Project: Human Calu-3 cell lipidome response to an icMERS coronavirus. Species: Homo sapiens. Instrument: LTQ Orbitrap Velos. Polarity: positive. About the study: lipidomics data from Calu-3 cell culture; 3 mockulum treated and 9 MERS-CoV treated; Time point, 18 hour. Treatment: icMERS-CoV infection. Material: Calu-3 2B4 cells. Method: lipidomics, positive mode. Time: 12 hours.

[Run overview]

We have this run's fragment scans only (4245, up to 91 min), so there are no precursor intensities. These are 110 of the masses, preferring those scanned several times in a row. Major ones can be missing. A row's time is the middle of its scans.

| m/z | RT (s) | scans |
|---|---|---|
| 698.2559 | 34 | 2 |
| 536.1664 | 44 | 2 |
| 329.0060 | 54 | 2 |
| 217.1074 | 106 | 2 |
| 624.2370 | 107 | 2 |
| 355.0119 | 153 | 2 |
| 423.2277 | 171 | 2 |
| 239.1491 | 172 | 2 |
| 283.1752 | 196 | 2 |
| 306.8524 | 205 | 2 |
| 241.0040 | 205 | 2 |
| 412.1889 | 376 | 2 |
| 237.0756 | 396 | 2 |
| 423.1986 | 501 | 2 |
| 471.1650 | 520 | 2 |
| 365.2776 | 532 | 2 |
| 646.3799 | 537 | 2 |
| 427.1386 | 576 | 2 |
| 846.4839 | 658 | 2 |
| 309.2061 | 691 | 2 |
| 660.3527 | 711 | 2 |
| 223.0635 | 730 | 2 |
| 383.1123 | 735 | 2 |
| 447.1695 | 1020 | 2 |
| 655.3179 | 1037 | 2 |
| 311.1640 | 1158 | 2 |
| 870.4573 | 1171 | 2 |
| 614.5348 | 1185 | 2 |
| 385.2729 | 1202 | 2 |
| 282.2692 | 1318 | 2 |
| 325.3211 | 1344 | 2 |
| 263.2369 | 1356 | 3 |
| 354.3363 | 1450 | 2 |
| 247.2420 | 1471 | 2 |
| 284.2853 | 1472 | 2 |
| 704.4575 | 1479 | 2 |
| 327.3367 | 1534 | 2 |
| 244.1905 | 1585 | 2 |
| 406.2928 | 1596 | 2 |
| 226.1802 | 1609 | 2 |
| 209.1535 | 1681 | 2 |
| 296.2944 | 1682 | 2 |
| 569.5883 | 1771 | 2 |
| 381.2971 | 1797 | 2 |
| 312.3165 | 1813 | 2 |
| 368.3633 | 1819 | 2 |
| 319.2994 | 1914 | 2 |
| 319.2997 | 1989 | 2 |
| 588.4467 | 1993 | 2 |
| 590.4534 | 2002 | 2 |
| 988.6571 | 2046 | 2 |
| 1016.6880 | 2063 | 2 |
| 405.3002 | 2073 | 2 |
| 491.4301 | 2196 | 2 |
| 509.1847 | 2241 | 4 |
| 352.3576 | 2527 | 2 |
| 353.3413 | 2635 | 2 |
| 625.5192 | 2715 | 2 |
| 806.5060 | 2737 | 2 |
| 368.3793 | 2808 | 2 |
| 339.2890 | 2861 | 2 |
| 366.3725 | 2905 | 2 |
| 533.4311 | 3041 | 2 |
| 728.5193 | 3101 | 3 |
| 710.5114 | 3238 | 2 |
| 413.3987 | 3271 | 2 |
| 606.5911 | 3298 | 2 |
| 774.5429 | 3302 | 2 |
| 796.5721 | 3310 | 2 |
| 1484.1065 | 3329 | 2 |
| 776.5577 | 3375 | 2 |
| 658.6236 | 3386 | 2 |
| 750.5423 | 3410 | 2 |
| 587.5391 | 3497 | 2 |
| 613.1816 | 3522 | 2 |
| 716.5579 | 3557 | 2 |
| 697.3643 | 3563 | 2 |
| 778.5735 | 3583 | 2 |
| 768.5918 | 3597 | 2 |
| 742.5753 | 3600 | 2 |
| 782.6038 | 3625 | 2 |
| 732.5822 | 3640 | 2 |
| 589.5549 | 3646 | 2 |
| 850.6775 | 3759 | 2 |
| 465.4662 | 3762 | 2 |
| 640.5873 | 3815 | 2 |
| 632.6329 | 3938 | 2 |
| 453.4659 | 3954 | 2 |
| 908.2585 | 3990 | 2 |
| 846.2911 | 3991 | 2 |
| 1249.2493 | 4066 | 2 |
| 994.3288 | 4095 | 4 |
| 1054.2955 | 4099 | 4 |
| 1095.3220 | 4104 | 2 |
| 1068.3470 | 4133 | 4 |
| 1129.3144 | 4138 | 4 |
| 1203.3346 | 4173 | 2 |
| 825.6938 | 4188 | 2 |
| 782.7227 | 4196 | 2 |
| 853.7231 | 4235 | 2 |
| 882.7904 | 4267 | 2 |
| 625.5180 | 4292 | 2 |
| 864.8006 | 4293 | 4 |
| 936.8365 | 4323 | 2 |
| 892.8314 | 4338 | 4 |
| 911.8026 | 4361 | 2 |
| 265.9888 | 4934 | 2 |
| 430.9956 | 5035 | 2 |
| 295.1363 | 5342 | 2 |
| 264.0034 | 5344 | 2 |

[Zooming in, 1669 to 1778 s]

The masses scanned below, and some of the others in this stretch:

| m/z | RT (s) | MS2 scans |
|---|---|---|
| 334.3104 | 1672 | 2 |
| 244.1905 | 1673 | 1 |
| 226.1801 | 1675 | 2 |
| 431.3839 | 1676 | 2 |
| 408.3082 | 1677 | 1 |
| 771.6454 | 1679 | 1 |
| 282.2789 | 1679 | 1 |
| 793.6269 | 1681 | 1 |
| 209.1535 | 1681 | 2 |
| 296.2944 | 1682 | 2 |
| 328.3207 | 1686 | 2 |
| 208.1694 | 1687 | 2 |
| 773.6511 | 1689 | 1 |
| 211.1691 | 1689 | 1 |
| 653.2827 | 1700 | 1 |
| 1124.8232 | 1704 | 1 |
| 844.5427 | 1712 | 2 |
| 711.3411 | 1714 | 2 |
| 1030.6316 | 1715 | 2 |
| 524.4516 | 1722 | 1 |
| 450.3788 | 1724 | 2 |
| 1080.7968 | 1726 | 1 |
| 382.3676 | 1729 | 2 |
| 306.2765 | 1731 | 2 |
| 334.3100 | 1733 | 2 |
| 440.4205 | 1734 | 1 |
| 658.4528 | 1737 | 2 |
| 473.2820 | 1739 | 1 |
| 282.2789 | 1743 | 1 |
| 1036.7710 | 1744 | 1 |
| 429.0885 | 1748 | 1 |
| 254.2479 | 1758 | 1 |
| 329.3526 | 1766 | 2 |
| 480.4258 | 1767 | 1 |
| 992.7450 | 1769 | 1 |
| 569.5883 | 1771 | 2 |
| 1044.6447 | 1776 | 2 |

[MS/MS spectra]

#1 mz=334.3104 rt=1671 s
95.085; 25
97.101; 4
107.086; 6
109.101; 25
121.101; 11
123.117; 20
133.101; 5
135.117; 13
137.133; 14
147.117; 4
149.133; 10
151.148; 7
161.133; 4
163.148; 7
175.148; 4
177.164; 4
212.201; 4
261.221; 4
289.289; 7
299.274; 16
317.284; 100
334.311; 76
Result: The ion is C22H40NO+. (p = 1.00).
Assigned peaks: 95.085 C7H11+; 97.101 C7H13+; 107.086 C8H11+; 109.101 C8H13+; 121.101 C9H13+; 123.117 C9H15+; 133.101 C10H13+; 135.117 C10H15+ (C12H25NO lost); 137.133 C10H17+ (C12H23NO lost); 147.117 C11H15+ (C11H25NO lost); 149.133 C11H17+ (C11H23NO lost); 151.148 C11H19+ (C11H21NO lost); 163.148 C12H19+ (C10H21NO lost); 175.148 C13H19+ (C9H21NO lost); 177.164 C13H21+ (C9H19NO lost); 261.221 C18H29O+ (C4H11N lost); 289.289 C21H37+ (CH3NO lost); 299.274 C22H35+ (H2O + NH3 lost); 317.284 C22H37O+ (NH3 lost); 334.311 precursor

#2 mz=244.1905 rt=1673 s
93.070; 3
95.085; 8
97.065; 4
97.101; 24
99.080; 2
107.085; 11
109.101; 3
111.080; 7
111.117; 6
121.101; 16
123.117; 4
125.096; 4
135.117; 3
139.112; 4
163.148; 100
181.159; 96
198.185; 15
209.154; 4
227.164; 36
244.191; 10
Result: The ion is C13H26NO3+. (p = 1.00).
Assigned peaks: 95.085 C7H11+ (C6H15NO3 lost); 97.101 C7H13+ (C6H13NO3 lost); 107.085 C8H11+; 111.080 C7H11O+ (C6H15NO2 lost); 111.117 C8H15+ (C5H11NO3 lost); 121.101 C9H13+; 125.096 C8H13O+ (C5H13NO2 lost); 163.148 C12H19+; 181.159 C12H21O+ (CH5NO2 lost); 198.185 C12H24NO+ (CH2O2 lost); 227.164 C13H23O3+ (NH3 lost); 244.191 precursor

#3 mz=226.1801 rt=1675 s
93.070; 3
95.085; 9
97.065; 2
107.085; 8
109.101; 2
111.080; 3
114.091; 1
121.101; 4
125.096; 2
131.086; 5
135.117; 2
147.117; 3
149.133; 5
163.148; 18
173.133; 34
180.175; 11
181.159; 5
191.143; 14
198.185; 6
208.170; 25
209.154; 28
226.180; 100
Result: The ion is C13H24NO2+. (p = 1.00).
Assigned peaks: 93.070 C7H9+ (C6H15NO2 lost); 95.085 C7H11+ (C6H13NO2 lost); 97.065 C6H9O+ (C7H15NO lost); 107.085 C8H11+ (C5H13NO2 lost); 109.101 C8H13+ (C5H11NO2 lost); 111.080 C7H11O+ (C6H13NO lost); 114.091 C6H12NO+ (C7H12O lost); 121.101 C9H13+ (C4H11NO2 lost); 125.096 C8H13O+ (C5H11NO lost); 131.086 C10H11+; 135.117 C10H15+ (C3H9NO2 lost); 147.117 C11H15+; 149.133 C11H17+ (C2H7NO2 lost); 163.148 C12H19+ (CH5NO2 lost); 173.133 C13H17+ (2 H2O + NH3 lost); 180.175 C12H22N+ (CH2O2 lost); 181.159 C12H21O+ (CH3NO lost); 191.143 C13H19O+ (H2O + NH3 lost); 198.185 C12H24NO+ (CO lost); 208.170 C13H22NO+ (H2O lost); 209.154 C13H21O2+ (NH3 lost); 226.180 precursor

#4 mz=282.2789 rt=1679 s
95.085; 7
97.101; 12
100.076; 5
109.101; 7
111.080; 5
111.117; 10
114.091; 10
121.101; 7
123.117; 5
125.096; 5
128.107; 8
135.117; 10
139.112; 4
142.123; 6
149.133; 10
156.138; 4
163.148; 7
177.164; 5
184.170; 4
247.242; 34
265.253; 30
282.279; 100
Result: C18H35NO, seen as [M+H]+: FA 18:1 amide. Belongs to fatty acid amide.
Assigned peaks: 95.085 C7H11+ (C11H25NO lost); 97.101 C7H13+ (C11H23NO lost); 100.076 C5H10NO+ (C13H26 lost); 109.101 C8H13+ (C10H23NO lost); 111.080 C7H11O+ (C11H25N lost); 111.117 C8H15+ (C10H21NO lost); 114.091 C6H12NO+ (C12H24 lost); 121.101 C9H13+; 123.117 C9H15+ (C9H21NO lost); 125.096 C8H13O+ (C10H23N lost); 128.107 C7H14NO+ (C11H22 lost); 135.117 C10H15+; 139.112 C9H15O+ (C9H21N lost); 142.123 C8H16NO+ (C10H20 lost); 149.133 C11H17+; 156.138 C9H18NO+ (C9H18 lost); 184.170 C11H22NO+ (C7H14 lost); 247.242 C18H31+ (H2O + NH3 lost); 265.253 C18H33O+ (NH3 lost); 282.279 precursor

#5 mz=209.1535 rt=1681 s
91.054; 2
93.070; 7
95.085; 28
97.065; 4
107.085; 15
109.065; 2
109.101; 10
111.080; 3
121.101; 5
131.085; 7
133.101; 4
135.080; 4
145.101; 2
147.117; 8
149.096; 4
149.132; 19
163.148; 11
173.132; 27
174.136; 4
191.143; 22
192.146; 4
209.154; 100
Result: The ion is C13H21O2+. (p = 1.00).
Assigned peaks: 91.054 C7H7+ (C6H14O2 lost); 93.070 C7H9+ (C6H12O2 lost); 95.085 C7H11+ (C6H10O2 lost); 97.065 C6H9O+ (C7H12O lost); 107.085 C8H11+ (C5H10O2 lost); 109.065 C7H9O+ (C6H12O lost); 109.101 C8H13+ (C5H8O2 lost); 111.080 C7H11O+ (C6H10O lost); 121.101 C9H13+ (C4H8O2 lost); 131.085 C10H11+; 133.101 C10H13+ (C3H8O2 lost); 135.080 C9H11O+ (C4H10O lost); 145.101 C11H13+; 147.117 C11H15+ (C2H6O2 lost); 149.096 C10H13O+ (C3H8O lost); 149.132 C11H17+ (C2H4O2 lost); 163.148 C12H19+ (CH2O2 lost); 173.132 C13H17+ (2 H2O lost); 191.143 C13H19O+ (H2O lost); 209.154 precursor

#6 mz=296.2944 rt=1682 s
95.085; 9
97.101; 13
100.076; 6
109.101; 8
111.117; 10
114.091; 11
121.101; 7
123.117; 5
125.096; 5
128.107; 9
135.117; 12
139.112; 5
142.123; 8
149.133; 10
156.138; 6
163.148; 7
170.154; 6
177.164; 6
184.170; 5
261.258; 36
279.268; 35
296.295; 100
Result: The ion is C19H38NO+. (p = 1.00).
Assigned peaks: 95.085 C7H11+; 97.101 C7H13+ (C12H25NO lost); 100.076 C5H10NO+ (C14H28 lost); 109.101 C8H13+ (C11H25NO lost); 111.117 C8H15+ (C11H23NO lost); 114.091 C6H12NO+ (C13H26 lost); 121.101 C9H13+; 123.117 C9H15+ (C10H23NO lost); 125.096 C8H13O+ (C11H25N lost); 128.107 C7H14NO+ (C12H24 lost); 135.117 C10H15+; 139.112 C9H15O+ (C10H23N lost); 142.123 C8H16NO+ (C11H22 lost); 149.133 C11H17+; 156.138 C9H18NO+ (C10H20 lost); 170.154 C10H20NO+ (C9H18 lost); 184.170 C11H22NO+ (C8H16 lost); 261.258 C19H33+ (H2O + NH3 lost); 279.268 C19H35O+ (NH3 lost); 296.295 precursor

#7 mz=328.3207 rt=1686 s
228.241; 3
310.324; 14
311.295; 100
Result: The ion is C20H42NO2+. (p = 1.00).
Assigned peaks: 311.295 C20H39O2+ (NH3 lost)

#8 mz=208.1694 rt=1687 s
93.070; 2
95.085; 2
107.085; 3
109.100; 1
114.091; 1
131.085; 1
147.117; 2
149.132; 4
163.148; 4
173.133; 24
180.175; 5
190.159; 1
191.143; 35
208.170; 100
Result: The ion is C13H22NO+. (p = 0.99).
Assigned peaks: 93.070 C7H9+ (C6H13NO lost); 95.085 C7H11+ (C6H11NO lost); 107.085 C8H11+ (C5H11NO lost); 147.117 C11H15+ (C2H7NO lost); 149.132 C11H17+ (C2H5NO lost); 163.148 C12H19+ (CH3NO lost); 173.133 C13H17+ (H2O + NH3 lost); 180.175 C12H22N+ (CO lost); 191.143 C13H19O+ (NH3 lost); 208.170 precursor

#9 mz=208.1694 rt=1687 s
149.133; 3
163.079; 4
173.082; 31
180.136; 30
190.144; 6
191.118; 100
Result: Best ion formula, uncertain: C13H22NO+. Some main peaks are unassigned, so the spectrum may be mixed.

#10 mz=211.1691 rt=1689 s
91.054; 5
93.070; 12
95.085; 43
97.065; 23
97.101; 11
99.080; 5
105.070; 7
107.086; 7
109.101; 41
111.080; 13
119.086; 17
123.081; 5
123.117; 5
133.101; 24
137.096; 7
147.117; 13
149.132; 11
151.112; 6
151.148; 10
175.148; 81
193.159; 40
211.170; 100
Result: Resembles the [M+H-H2O]+ spectrum of 3-hydroxylauric acid (CCCCCCCCCC(O)CC(=O)O, m/z 199.1693); the precursor differs by +C. That gives C13H23O2+. Treat the relationship as a lead only.
Assigned peaks: 91.054 C7H7+; 93.070 C7H9+ (C6H14O2 lost); 95.085 C7H11+ (C6H12O2 lost); 97.065 C6H9O+ (C7H14O lost); 97.101 C7H13+ (C6H10O2 lost); 99.080 C6H11O+ (C7H12O lost); 105.070 C8H9+; 107.086 C8H11+ (C5H12O2 lost); 109.101 C8H13+ (C5H10O2 lost); 111.080 C7H11O+ (C6H12O lost); 123.081 C8H11O+ (C5H12O lost); 123.117 C9H15+ (C4H8O2 lost); 133.101 C10H13+; 137.096 C9H13O+ (C4H10O lost); 147.117 C11H15+; 149.132 C11H17+ (C2H6O2 lost); 151.112 C10H15O+ (C3H8O lost); 151.148 C11H19+ (C2H4O2 lost); 175.148 C13H19+ (2 H2O lost); 193.159 C13H21O+ (H2O lost); 211.170 precursor

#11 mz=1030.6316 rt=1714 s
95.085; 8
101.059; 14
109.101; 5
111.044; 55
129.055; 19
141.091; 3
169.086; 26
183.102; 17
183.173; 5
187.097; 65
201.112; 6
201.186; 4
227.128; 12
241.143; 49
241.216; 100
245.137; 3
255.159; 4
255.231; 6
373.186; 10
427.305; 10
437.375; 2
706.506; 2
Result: Fragments with one fitting formula: 129.055 C6H9O3+, 111.044 C6H7O2+, 101.059 C5H9O2+, 95.085 C7H11+.

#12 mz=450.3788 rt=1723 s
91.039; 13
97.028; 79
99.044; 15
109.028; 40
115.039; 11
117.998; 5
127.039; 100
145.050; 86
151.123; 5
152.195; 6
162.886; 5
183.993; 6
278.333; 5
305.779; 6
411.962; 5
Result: Best ion formula, uncertain: C24H52NO6+. (p = 0.70).
Structure candidates for C24H48O6 [M+NH4]+, most likely first: Octadecyl D-glucoside, CCCCCCCCCCCCCCCCCCOC1OC(CO)C(O)C(O)C1O: 0.13; 2-(hydroxymethyl)-6-(16-methylheptadecoxy)oxane-3,4,5-triol, CC(C)CCCCCCCCCCCCCCCOC1OC(CO)C(O)C(O)C1O: 0.07; CC(C)CCCC(C)CCCC(C)CCCC(C)OC1OC(CO)C(O)C(O)C1O: 0.03; 6-(hydroxymethyl)-4-octadecoxyoxane-2,3,5-triol, CCCCCCCCCCCCCCCCCCOC1C(O)C(O)OC(CO)C1O: 0.03; none of these: 0.74
Assigned peaks: 91.039 C3H7O3+; 97.028 C5H5O2+; 99.044 C5H7O2+; 109.028 C6H5O2+; 115.039 C5H7O3+; 127.039 C6H7O3+; 145.050 C6H9O4+

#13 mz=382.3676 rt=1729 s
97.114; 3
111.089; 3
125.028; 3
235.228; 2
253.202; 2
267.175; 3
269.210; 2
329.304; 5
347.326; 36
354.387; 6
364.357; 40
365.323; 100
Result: Best ion formula, uncertain: C24H48NO2+. Some main peaks are unassigned, so the spectrum may be mixed.

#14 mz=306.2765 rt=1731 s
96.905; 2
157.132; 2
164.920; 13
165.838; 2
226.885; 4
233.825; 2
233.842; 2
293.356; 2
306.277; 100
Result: Best ion formula, uncertain: C18H37NNaO+. Another ion of the same compound would help confirm this.

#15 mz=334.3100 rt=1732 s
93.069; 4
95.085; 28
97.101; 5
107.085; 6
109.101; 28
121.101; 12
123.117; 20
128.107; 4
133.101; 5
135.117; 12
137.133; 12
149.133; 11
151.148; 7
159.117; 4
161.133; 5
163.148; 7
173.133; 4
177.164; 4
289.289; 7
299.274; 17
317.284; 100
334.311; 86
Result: The ion is C22H40NO+. (p = 1.00).
Assigned peaks: 93.069 C7H9+; 95.085 C7H11+; 97.101 C7H13+; 107.085 C8H11+; 109.101 C8H13+; 121.101 C9H13+; 123.117 C9H15+; 133.101 C10H13+; 135.117 C10H15+ (C12H25NO lost); 137.133 C10H17+ (C12H23NO lost); 149.133 C11H17+ (C11H23NO lost); 151.148 C11H19+ (C11H21NO lost); 161.133 C12H17+ (C10H23NO lost); 163.148 C12H19+ (C10H21NO lost); 173.133 C13H17+; 177.164 C13H21+ (C9H19NO lost); 289.289 C21H37+ (CH3NO lost); 299.274 C22H35+ (H2O + NH3 lost); 317.284 C22H37O+ (NH3 lost); 334.311 precursor

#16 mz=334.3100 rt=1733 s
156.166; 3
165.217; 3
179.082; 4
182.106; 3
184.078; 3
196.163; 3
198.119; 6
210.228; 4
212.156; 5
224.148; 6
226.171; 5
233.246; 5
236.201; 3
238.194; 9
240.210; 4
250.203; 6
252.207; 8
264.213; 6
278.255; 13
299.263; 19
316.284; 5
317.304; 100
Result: Best ion formula, uncertain: C22H40NO+. Some main peaks are unassigned, so the spectrum may be mixed.

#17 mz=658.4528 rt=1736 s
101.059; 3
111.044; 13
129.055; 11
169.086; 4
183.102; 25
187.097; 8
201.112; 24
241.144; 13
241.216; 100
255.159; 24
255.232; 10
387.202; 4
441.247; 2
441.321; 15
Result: Tentative formulas, best first: C35H64NO10+, score 0.79. If right, neutral C35H60O10, [M+NH4]+. Under C35H64NO10+: fragments: 441.321 C25H45O6+, 255.232 C16H31O2+, 255.159 C14H23O4+, 241.216 C15H29O2+, 241.144 C13H21O4+, 201.112 C10H17O4+, 187.097 C9H15O4+, 183.102 C10H15O3+, 169.086 C9H13O3+, 129.055 C6H9O3+, 111.044 C6H7O2+.

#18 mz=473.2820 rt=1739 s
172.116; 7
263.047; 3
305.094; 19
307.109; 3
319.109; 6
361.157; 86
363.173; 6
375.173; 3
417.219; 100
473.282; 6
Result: C28H42O4P+; most likely C28H41O4P as [M+H]+. No structure assigned. (p = 0.92). Likely class: Organic phosphoric acids and derivatives.
Structure candidates for C28H41O4P [M+H]+, most likely first: CC(C)(C)c1cc2c(c(C(C)(C)C)c1)OP(=O)(O)Oc1c-2cc(C(C)(C)C)cc1C(C)(C)C: 0.49; CCCc1cc2c(c(C(C)(C)C)c1)OP(=O)(O)Oc1c(cc(CCC)cc1C(C)(C)C)CC2: 0.03; none of these: 0.48
Assigned peaks: 305.094 C16H18O4P+ (C12H24 lost); 319.109 C17H20O4P+ (C11H22 lost); 361.157 C20H26O4P+ (C8H16 lost); 363.173 C20H28O4P+ (C8H14 lost); 417.219 C24H34O4P+ (C4H8 lost); 473.282 precursor

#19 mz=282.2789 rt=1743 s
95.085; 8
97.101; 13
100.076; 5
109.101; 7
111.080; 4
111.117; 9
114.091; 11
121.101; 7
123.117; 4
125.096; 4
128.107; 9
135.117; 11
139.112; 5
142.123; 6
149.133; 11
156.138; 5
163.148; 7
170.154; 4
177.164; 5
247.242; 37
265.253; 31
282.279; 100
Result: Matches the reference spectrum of FA 18:1 amide: C18H35NO, ion [M+H]+. Belongs to fatty acid amide.
Assigned peaks: 95.085 C7H11+ (C11H25NO lost); 97.101 C7H13+ (C11H23NO lost); 100.076 C5H10NO+ (C13H26 lost); 109.101 C8H13+ (C10H23NO lost); 111.080 C7H11O+ (C11H25N lost); 111.117 C8H15+ (C10H21NO lost); 114.091 C6H12NO+ (C12H24 lost); 121.101 C9H13+; 123.117 C9H15+ (C9H21NO lost); 125.096 C8H13O+ (C10H23N lost); 128.107 C7H14NO+ (C11H22 lost); 135.117 C10H15+; 139.112 C9H15O+ (C9H21N lost); 142.123 C8H16NO+ (C10H20 lost); 149.133 C11H17+; 156.138 C9H18NO+ (C9H18 lost); 170.154 C10H20NO+ (C8H16 lost); 247.242 C18H31+ (H2O + NH3 lost); 265.253 C18H33O+ (NH3 lost); 282.279 precursor

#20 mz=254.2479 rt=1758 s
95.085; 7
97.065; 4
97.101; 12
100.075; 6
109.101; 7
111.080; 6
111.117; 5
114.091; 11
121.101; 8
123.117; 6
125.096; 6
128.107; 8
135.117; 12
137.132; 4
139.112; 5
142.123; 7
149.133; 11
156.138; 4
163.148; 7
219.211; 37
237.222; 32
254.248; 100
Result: C16H32NO+; most likely C16H31NO as [M+H]+. No structure assigned. (p = 0.91). Likely class: Fatty Acyls.
Assigned peaks: 95.085 C7H11+ (C9H21NO lost); 97.065 C6H9O+ (C10H23N lost); 97.101 C7H13+ (C9H19NO lost); 100.075 C5H10NO+ (C11H22 lost); 109.101 C8H13+ (C8H19NO lost); 111.080 C7H11O+ (C9H21N lost); 111.117 C8H15+ (C8H17NO lost); 114.091 C6H12NO+ (C10H20 lost); 121.101 C9H13+; 123.117 C9H15+ (C7H17NO lost); 125.096 C8H13O+ (C8H19N lost); 128.107 C7H14NO+ (C9H18 lost); 135.117 C10H15+; 137.132 C10H17+ (C6H15NO lost); 139.112 C9H15O+ (C7H17N lost); 142.123 C8H16NO+ (C8H16 lost); 156.138 C9H18NO+ (C7H14 lost); 219.211 C16H27+ (H2O + NH3 lost); 237.222 C16H29O+ (NH3 lost); 254.248 precursor

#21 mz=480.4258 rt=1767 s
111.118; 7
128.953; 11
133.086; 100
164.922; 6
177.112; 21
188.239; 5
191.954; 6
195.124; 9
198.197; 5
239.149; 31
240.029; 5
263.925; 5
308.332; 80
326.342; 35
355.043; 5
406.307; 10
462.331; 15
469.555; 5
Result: Tentatively 2-[2-[2-[2-(2-hexadecoxyethoxy)ethoxy]ethoxy]ethoxy]ethanol, CCCCCCCCCCCCCCCCOCCOCCOCCOCCOCCO or a related isomer (C26H54O6, [M+NH4]+). (p = 0.52).
Assigned peaks: 239.149 C10H23O6+

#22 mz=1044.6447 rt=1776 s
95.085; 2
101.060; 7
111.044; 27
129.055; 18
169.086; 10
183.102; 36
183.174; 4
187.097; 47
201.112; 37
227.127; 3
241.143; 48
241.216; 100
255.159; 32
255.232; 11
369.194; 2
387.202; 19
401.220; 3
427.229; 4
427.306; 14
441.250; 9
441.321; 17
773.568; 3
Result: Fragments with one fitting formula: 169.086 C9H13O3+, 129.055 C6H9O3+, 111.044 C6H7O2+, 101.060 C5H9O2+.

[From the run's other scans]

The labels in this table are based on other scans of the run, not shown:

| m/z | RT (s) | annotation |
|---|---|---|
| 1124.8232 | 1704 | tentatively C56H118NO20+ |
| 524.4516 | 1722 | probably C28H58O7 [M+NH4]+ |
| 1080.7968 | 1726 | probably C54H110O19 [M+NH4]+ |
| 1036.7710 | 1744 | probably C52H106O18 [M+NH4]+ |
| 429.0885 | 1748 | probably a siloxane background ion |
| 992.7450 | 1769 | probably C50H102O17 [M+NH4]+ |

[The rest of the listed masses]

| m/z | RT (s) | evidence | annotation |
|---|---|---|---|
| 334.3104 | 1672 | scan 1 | C22H40NO+ |
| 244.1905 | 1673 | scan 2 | C13H26NO3+ |
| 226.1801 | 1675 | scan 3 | C13H24NO2+ |
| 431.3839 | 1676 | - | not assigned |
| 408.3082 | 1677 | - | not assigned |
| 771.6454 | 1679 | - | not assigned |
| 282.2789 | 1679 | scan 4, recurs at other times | putatively FA 18:1 amide, C18H35NO [M+H]+, usually a lab contaminant (perhaps background, or a peak's tail) |
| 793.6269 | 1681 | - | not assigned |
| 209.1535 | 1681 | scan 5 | C13H21O2+ |
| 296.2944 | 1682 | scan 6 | C19H38NO+ |
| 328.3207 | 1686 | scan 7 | C20H42NO2+ |
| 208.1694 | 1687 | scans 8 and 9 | C13H22NO+ |
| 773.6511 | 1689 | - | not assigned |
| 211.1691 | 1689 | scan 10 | C13H23O2+ |
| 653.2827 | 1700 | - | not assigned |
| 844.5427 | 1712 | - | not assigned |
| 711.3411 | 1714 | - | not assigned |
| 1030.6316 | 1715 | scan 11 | not assigned |
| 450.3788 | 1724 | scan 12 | tentatively C24H52NO6+ |
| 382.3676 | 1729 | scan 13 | tentatively C24H48NO2+ (the spectrum may be mixed) |
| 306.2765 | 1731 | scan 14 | tentatively C18H37NNaO+ |
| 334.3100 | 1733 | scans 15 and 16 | C22H40NO+ |
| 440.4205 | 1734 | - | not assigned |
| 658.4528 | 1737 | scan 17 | not assigned |
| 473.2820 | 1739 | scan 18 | probably C28H41O4P [M+H]+ |
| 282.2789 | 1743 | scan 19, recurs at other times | putatively FA 18:1 amide, C18H35NO [M+H]+, usually a lab contaminant (perhaps background, or a peak's tail) |
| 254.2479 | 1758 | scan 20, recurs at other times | probably C16H31NO [M+H]+ (perhaps background, or a peak's tail) |
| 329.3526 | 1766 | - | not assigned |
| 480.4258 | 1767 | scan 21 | tentatively 2-[2-[2-[2-(2-hexadecoxyethoxy)ethoxy]ethoxy]ethoxy]ethanol or an isomer, C26H54O6 [M+NH4]+, usually a lab contaminant |
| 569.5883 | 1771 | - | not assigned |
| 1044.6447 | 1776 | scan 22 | not assigned |